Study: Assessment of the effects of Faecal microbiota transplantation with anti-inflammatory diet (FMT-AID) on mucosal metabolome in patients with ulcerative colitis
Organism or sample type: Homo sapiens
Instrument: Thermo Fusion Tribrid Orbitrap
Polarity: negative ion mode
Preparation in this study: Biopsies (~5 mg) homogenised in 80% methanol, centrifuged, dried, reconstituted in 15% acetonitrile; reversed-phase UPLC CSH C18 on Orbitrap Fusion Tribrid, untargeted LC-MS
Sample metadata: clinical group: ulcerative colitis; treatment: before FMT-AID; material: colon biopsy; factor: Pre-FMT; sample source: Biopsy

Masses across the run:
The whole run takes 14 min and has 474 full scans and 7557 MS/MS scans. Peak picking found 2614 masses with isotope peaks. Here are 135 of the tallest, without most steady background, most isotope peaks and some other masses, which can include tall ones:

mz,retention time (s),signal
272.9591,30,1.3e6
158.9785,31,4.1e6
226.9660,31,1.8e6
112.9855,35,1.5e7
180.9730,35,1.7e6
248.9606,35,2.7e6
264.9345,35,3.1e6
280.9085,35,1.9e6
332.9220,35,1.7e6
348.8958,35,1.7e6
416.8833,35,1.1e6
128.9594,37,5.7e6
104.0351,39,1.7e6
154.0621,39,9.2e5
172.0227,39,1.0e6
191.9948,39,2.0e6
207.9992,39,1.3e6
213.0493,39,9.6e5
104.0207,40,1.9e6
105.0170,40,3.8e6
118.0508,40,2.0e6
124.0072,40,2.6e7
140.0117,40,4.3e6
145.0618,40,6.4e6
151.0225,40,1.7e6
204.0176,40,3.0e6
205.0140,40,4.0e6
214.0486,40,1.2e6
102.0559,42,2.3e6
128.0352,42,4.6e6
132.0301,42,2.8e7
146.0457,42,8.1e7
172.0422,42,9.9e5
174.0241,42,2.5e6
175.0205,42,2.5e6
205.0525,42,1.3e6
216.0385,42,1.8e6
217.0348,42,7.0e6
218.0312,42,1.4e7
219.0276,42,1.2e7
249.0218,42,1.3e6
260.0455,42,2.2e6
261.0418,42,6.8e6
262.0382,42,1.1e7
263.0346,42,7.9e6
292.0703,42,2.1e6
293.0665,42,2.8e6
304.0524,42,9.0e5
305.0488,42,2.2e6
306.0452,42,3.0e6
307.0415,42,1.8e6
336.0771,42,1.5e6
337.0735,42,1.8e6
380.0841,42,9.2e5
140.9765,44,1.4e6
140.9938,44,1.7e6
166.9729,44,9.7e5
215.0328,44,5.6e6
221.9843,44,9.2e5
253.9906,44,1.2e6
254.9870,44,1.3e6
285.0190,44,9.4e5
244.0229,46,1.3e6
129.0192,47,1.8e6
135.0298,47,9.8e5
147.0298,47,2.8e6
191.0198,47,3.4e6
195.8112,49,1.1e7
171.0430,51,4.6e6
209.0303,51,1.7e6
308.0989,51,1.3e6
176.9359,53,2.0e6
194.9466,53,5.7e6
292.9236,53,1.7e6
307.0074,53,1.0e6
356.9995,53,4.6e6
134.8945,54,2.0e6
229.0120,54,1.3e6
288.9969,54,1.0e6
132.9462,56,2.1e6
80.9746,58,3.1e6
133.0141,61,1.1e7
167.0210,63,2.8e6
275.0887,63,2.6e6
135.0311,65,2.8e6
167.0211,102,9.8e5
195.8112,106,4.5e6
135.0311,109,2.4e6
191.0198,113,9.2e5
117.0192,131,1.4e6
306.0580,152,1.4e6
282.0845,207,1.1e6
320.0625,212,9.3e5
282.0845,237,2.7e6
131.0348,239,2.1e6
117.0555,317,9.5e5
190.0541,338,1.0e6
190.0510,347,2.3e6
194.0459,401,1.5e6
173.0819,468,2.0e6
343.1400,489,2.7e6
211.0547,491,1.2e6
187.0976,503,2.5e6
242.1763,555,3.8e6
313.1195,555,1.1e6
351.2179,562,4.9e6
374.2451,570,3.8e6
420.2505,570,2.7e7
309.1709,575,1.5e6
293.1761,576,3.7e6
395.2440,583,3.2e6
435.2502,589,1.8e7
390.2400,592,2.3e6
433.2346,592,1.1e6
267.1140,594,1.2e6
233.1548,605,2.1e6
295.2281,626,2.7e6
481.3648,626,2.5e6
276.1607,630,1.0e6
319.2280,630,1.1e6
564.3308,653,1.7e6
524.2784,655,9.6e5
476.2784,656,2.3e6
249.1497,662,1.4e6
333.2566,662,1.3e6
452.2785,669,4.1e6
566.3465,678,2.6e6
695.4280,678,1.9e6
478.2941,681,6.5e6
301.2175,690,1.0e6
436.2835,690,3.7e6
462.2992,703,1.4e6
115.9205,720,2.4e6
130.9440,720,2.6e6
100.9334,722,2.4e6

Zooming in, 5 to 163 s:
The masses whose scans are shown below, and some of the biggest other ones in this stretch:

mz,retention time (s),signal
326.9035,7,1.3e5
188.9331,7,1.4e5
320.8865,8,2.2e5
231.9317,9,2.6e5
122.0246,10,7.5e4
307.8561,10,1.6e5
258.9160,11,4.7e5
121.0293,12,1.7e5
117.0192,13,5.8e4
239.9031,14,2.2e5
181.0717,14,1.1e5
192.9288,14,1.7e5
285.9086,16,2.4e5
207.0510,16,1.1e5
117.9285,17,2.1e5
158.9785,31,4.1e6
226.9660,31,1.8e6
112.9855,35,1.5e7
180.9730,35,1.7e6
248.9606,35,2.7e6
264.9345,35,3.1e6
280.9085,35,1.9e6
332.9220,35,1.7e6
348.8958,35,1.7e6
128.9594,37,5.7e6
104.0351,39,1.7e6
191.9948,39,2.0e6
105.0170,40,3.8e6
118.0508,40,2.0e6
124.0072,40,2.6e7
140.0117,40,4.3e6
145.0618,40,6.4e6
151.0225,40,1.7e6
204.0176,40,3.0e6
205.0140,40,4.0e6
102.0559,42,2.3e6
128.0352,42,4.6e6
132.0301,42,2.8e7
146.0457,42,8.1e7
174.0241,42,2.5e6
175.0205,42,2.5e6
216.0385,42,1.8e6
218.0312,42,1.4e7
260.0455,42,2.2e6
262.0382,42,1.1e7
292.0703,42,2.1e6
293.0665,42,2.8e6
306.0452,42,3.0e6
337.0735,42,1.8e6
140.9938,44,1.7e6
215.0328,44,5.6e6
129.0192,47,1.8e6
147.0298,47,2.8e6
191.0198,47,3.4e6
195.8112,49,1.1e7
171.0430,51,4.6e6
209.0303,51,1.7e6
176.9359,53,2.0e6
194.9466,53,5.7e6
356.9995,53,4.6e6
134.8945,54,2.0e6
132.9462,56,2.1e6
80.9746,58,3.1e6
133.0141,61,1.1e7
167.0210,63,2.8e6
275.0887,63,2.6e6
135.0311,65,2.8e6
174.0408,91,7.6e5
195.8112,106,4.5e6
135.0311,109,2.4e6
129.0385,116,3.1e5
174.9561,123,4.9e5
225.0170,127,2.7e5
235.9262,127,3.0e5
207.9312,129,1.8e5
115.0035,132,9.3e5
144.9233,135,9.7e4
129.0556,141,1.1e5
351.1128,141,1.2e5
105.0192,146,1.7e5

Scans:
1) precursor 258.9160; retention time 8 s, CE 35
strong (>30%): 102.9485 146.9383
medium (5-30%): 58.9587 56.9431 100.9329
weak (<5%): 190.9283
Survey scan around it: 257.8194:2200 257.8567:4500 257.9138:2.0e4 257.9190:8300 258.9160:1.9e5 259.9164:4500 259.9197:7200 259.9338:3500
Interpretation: Likely inorganic or metal-containing ion. (p = 0.80)

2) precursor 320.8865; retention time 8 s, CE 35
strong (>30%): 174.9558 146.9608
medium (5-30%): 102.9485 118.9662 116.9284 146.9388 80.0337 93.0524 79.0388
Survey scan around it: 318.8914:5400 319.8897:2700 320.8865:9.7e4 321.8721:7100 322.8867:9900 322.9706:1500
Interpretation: Likely inorganic or metal-containing ion. (p = 0.80)

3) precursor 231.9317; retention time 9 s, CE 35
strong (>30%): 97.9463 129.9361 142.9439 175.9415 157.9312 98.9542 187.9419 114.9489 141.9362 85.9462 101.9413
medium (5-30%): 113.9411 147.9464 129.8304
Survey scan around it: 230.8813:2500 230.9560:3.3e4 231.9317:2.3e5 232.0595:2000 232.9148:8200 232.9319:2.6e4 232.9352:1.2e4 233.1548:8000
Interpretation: Likely inorganic or metal-containing ion. (p = 0.80)

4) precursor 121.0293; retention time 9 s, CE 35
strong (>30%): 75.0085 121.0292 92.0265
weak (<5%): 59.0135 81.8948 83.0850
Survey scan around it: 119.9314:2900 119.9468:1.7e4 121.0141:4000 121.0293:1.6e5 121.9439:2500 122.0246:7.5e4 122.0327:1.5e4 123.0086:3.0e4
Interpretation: Ion formula C7H5O2-; adduct and structure open. This scan alone may not settle the call.

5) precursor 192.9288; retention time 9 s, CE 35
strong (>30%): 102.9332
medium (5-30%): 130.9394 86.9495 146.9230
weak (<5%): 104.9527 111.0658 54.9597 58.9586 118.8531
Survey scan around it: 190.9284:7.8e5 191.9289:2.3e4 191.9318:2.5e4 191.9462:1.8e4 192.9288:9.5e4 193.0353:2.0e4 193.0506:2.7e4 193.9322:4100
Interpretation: Likely inorganic or metal-containing ion. (p = 0.80)

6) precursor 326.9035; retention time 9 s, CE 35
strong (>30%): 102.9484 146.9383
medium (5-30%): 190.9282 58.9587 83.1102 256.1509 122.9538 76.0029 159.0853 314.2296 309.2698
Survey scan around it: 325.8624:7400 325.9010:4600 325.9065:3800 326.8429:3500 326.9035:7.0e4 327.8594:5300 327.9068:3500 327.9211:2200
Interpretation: Likely inorganic or metal-containing ion. (p = 0.80)

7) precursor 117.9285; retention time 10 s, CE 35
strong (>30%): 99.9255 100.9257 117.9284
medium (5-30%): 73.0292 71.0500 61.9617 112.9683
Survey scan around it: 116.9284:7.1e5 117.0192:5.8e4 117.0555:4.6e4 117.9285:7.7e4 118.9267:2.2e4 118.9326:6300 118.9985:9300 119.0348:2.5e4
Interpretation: Likely inorganic or metal-containing ion. (p = 0.80)

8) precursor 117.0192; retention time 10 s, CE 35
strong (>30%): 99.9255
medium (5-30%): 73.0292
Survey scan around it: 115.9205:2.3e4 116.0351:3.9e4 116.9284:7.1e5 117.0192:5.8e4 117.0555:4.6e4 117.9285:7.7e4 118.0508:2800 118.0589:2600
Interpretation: Ion formula C4H5O4-; adduct and structure open. Some main peaks are unassigned, so the spectrum may be mixed. The spectrum may be mixed.

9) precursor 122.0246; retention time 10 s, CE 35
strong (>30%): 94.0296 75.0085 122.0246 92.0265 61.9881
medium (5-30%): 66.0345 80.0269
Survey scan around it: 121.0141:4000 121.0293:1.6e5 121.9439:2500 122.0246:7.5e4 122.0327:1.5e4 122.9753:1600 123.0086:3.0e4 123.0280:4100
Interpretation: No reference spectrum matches. No confident formula. Mass differences fit CO to 94.0296.

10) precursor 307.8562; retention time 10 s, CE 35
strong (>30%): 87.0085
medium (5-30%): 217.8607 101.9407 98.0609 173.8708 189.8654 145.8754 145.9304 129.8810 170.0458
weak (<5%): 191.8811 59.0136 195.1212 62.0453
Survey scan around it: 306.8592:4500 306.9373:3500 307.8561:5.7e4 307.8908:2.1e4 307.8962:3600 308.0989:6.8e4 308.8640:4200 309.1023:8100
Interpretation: Likely inorganic or metal-containing ion. (p = 0.80) The spectrum may be mixed.

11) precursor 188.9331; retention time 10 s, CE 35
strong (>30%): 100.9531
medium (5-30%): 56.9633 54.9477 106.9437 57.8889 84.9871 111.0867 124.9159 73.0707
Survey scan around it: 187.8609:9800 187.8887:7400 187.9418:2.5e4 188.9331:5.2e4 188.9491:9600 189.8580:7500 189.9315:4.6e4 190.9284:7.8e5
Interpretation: Likely inorganic or metal-containing ion. (p = 0.80)

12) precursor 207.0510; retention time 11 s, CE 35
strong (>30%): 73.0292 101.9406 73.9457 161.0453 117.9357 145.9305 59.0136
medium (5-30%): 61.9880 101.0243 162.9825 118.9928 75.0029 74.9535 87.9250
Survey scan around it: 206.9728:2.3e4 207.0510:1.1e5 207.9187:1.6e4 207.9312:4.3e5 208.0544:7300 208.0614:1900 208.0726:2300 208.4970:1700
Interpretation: Ion formula C7H11O7-; adduct and structure open. Some main peaks are unassigned, so the spectrum may be mixed.

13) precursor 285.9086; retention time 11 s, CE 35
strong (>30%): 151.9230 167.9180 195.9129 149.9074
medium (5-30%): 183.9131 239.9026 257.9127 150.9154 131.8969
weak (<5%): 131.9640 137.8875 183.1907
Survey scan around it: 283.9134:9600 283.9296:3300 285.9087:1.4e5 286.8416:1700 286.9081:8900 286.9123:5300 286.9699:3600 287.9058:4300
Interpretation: Likely inorganic or metal-containing ion. (p = 0.80)

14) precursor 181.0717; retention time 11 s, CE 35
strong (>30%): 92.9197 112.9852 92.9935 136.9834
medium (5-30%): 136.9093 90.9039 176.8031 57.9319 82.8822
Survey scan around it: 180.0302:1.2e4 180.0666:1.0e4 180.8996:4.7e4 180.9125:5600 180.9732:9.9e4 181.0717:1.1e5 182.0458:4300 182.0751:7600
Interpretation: Best ion formula, uncertain: C6H13O6-. This scan alone may not settle the call. Some main peaks are unassigned, so the spectrum may be mixed. The spectrum may be mixed.

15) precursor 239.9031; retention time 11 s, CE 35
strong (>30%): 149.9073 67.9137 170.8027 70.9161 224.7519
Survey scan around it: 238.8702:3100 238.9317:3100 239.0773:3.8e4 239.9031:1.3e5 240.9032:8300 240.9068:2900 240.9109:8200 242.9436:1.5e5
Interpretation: Likely inorganic or metal-containing ion. (p = 0.65)

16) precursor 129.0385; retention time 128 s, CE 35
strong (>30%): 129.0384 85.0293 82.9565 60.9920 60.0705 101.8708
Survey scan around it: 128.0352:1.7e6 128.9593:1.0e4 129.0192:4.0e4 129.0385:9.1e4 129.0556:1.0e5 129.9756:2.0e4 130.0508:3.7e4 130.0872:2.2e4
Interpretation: Best ion formula, uncertain: C5H6NO3-. What was isolated is the M+1 isotope of that ion. The spectrum may be mixed.

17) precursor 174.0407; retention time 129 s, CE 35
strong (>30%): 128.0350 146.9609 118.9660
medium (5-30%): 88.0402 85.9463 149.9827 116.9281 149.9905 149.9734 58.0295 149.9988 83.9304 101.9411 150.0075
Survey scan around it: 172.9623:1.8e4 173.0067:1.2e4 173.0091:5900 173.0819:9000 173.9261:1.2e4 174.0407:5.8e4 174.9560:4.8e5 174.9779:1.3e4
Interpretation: Ion formula C6H8NO5-; adduct and structure open. Some main peaks are unassigned, so the spectrum may be mixed.

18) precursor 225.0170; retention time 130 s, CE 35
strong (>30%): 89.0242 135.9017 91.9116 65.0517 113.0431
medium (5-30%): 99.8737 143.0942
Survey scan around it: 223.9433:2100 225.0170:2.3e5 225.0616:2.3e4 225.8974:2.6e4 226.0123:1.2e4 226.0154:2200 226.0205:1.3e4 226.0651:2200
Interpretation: Likely inorganic or metal-containing ion. (p = 0.80)

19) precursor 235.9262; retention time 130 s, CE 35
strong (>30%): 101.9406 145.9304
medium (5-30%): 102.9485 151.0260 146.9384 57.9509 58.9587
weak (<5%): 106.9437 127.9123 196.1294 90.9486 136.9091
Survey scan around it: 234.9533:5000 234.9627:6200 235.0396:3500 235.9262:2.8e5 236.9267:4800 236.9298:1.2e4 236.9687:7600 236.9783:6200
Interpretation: Likely inorganic or metal-containing ion. (p = 0.80)

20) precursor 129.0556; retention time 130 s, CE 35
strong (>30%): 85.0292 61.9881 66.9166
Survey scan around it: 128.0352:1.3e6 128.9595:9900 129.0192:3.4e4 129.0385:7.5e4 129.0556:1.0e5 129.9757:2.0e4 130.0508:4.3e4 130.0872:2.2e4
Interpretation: Best ion formula, uncertain: C6H9O3-. The spectrum may be mixed.

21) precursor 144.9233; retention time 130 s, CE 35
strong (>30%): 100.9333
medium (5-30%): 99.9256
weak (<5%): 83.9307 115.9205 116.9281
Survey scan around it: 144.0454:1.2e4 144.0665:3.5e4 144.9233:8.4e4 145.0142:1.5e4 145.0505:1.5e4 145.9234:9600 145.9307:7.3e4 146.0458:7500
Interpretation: Likely inorganic or metal-containing ion. (p = 0.80)

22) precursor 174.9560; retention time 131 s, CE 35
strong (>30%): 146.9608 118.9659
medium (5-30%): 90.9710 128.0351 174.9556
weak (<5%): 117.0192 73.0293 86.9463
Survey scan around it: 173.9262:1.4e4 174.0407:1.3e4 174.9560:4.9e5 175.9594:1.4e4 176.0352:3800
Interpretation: Reads as calcium adduct ion (CaC3H3O6-). (p = 0.89)

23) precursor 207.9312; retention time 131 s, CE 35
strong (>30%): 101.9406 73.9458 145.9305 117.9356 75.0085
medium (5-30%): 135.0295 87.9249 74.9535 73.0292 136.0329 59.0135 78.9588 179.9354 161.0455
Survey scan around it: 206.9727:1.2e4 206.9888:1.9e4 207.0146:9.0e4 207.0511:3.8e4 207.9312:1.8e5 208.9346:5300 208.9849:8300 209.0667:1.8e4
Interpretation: Likely inorganic or metal-containing ion. (p = 0.80)

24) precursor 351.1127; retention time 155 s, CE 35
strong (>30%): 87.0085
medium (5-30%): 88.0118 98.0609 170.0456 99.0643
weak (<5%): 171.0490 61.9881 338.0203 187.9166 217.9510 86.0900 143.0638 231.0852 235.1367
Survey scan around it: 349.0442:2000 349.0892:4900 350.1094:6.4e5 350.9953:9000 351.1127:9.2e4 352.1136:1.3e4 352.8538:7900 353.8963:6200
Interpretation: C13H20NO10-; most likely C13H21NO10 as [M-H]-. No structure assigned. (p = 0.89) Class: Organooxygen compounds. What was isolated is the M+1 isotope of that ion.

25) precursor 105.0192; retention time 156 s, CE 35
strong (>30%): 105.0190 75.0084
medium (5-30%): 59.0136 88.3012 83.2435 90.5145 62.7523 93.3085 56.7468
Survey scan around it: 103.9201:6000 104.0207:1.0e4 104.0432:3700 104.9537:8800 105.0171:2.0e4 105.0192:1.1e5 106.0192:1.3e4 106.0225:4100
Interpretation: Ion formula C3H5O4-; adduct and structure open. (p = 0.99).
Annotated peaks: m/z 59.0136 C2H3O2-; m/z 75.0084 C2H3O3-; m/z 105.0190 C3H5O4- (precursor)

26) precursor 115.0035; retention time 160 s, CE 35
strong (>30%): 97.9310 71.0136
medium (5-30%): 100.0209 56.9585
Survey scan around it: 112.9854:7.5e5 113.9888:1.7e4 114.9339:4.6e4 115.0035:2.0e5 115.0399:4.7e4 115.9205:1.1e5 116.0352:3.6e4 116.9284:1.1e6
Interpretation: Best ion formula, uncertain: C4H3O4-.

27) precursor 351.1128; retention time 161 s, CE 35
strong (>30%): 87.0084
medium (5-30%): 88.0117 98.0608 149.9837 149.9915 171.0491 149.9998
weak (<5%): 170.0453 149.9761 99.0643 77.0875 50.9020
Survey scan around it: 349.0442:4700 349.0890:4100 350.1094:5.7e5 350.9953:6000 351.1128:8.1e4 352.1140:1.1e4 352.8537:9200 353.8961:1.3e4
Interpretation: C13H20NO10-; most likely C13H21NO10 as [M-H]-. No structure assigned. (p = 0.90) Class: Organooxygen compounds. What was isolated is the M+1 isotope of that ion.

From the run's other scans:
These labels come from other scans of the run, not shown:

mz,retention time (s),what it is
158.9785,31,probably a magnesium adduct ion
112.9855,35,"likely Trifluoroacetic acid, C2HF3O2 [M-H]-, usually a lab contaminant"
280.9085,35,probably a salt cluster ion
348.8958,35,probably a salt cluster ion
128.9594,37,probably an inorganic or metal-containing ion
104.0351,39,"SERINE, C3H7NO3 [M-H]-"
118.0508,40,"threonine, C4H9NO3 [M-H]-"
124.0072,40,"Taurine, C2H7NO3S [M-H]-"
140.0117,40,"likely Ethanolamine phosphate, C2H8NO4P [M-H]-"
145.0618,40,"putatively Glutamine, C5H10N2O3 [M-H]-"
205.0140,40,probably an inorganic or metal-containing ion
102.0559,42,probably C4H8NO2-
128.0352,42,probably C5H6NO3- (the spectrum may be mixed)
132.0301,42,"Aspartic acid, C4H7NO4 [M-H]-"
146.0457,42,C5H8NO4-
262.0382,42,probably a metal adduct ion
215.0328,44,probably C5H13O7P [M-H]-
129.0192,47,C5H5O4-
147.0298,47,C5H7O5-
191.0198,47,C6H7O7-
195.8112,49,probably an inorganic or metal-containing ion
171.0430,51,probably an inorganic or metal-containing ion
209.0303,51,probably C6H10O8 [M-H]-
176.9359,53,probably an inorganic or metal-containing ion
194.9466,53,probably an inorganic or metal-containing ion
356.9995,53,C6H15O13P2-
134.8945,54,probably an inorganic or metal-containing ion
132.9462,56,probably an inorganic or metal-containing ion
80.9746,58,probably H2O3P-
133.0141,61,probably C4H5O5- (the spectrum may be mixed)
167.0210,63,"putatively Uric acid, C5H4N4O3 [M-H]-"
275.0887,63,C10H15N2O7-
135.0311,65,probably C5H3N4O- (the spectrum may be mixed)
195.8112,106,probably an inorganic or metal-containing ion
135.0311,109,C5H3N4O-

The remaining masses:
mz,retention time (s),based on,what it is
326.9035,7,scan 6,probably an inorganic or metal-containing ion
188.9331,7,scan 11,probably an inorganic or metal-containing ion
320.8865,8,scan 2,probably an inorganic or metal-containing ion
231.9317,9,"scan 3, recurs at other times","probably an inorganic or metal-containing ion (perhaps background, or a peak's tail)"
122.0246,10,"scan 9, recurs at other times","no label (perhaps background, or a peak's tail)"
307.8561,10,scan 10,probably an inorganic or metal-containing ion
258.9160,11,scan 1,probably an inorganic or metal-containing ion
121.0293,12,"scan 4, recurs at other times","probably C7H5O2- (perhaps background, or a peak's tail)"
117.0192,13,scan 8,probably C4H5O4- (the spectrum may be mixed)
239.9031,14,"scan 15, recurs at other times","probably an inorganic or metal-containing ion (perhaps background, or a peak's tail)"
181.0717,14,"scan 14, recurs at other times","tentatively C6H13O6- (the spectrum may be mixed) (perhaps background, or a peak's tail)"
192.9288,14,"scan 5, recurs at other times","probably an inorganic or metal-containing ion (perhaps background, or a peak's tail)"
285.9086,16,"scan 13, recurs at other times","probably an inorganic or metal-containing ion (perhaps background, or a peak's tail)"
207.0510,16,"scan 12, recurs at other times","probably C7H11O7- (the spectrum may be mixed) (perhaps background, or a peak's tail)"
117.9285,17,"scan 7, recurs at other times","probably an inorganic or metal-containing ion (perhaps background, or a peak's tail)"
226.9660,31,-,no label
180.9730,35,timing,"probably [M-H+HCOONa]- of the molecule that gives 112.9855 (likely Trifluoroacetic acid), usually a lab contaminant"
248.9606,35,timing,"probably [2M+Na-2H]- of the molecule that gives 112.9855 (likely Trifluoroacetic acid), usually a lab contaminant"
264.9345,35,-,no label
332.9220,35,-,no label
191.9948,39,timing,probably [M-H+HCOONa]- of the molecule that gives 124.0072 (Taurine)
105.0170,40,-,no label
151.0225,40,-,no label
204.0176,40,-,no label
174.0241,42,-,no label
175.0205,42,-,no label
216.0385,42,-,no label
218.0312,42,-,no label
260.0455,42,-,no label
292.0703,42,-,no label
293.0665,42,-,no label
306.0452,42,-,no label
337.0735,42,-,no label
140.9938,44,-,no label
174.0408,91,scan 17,probably C6H8NO5- (the spectrum may be mixed)
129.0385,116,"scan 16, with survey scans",probably an isotope peak of 128.0352
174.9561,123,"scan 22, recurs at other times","probably a calcium adduct ion (perhaps background, or a peak's tail)"
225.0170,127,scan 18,probably an inorganic or metal-containing ion
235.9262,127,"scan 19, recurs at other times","probably an inorganic or metal-containing ion (perhaps background, or a peak's tail)"
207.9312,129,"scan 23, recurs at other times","probably an inorganic or metal-containing ion (perhaps background, or a peak's tail)"
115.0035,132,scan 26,tentatively C4H3O4-
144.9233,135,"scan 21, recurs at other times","probably an inorganic or metal-containing ion (perhaps background, or a peak's tail)"
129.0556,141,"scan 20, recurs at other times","tentatively C6H9O3- (the spectrum may be mixed) (perhaps background, or a peak's tail)"
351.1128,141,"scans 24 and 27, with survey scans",probably an isotope peak of 350.1094
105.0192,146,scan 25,C3H5O4-

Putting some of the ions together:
- At 35 s, 3 masses probably come from one molecule, likely Trifluoroacetic acid (C2HF3O2), usually a lab contaminant: 112.9855 [M-H]-, 180.9730 [M-H+HCOONa]- and 248.9606 [2M+Na-2H]-.
- At 40 s, 2 masses probably come from one molecule, Taurine (C2H7NO3S): 124.0072 [M-H]- and 191.9948 [M-H+HCOONa]-.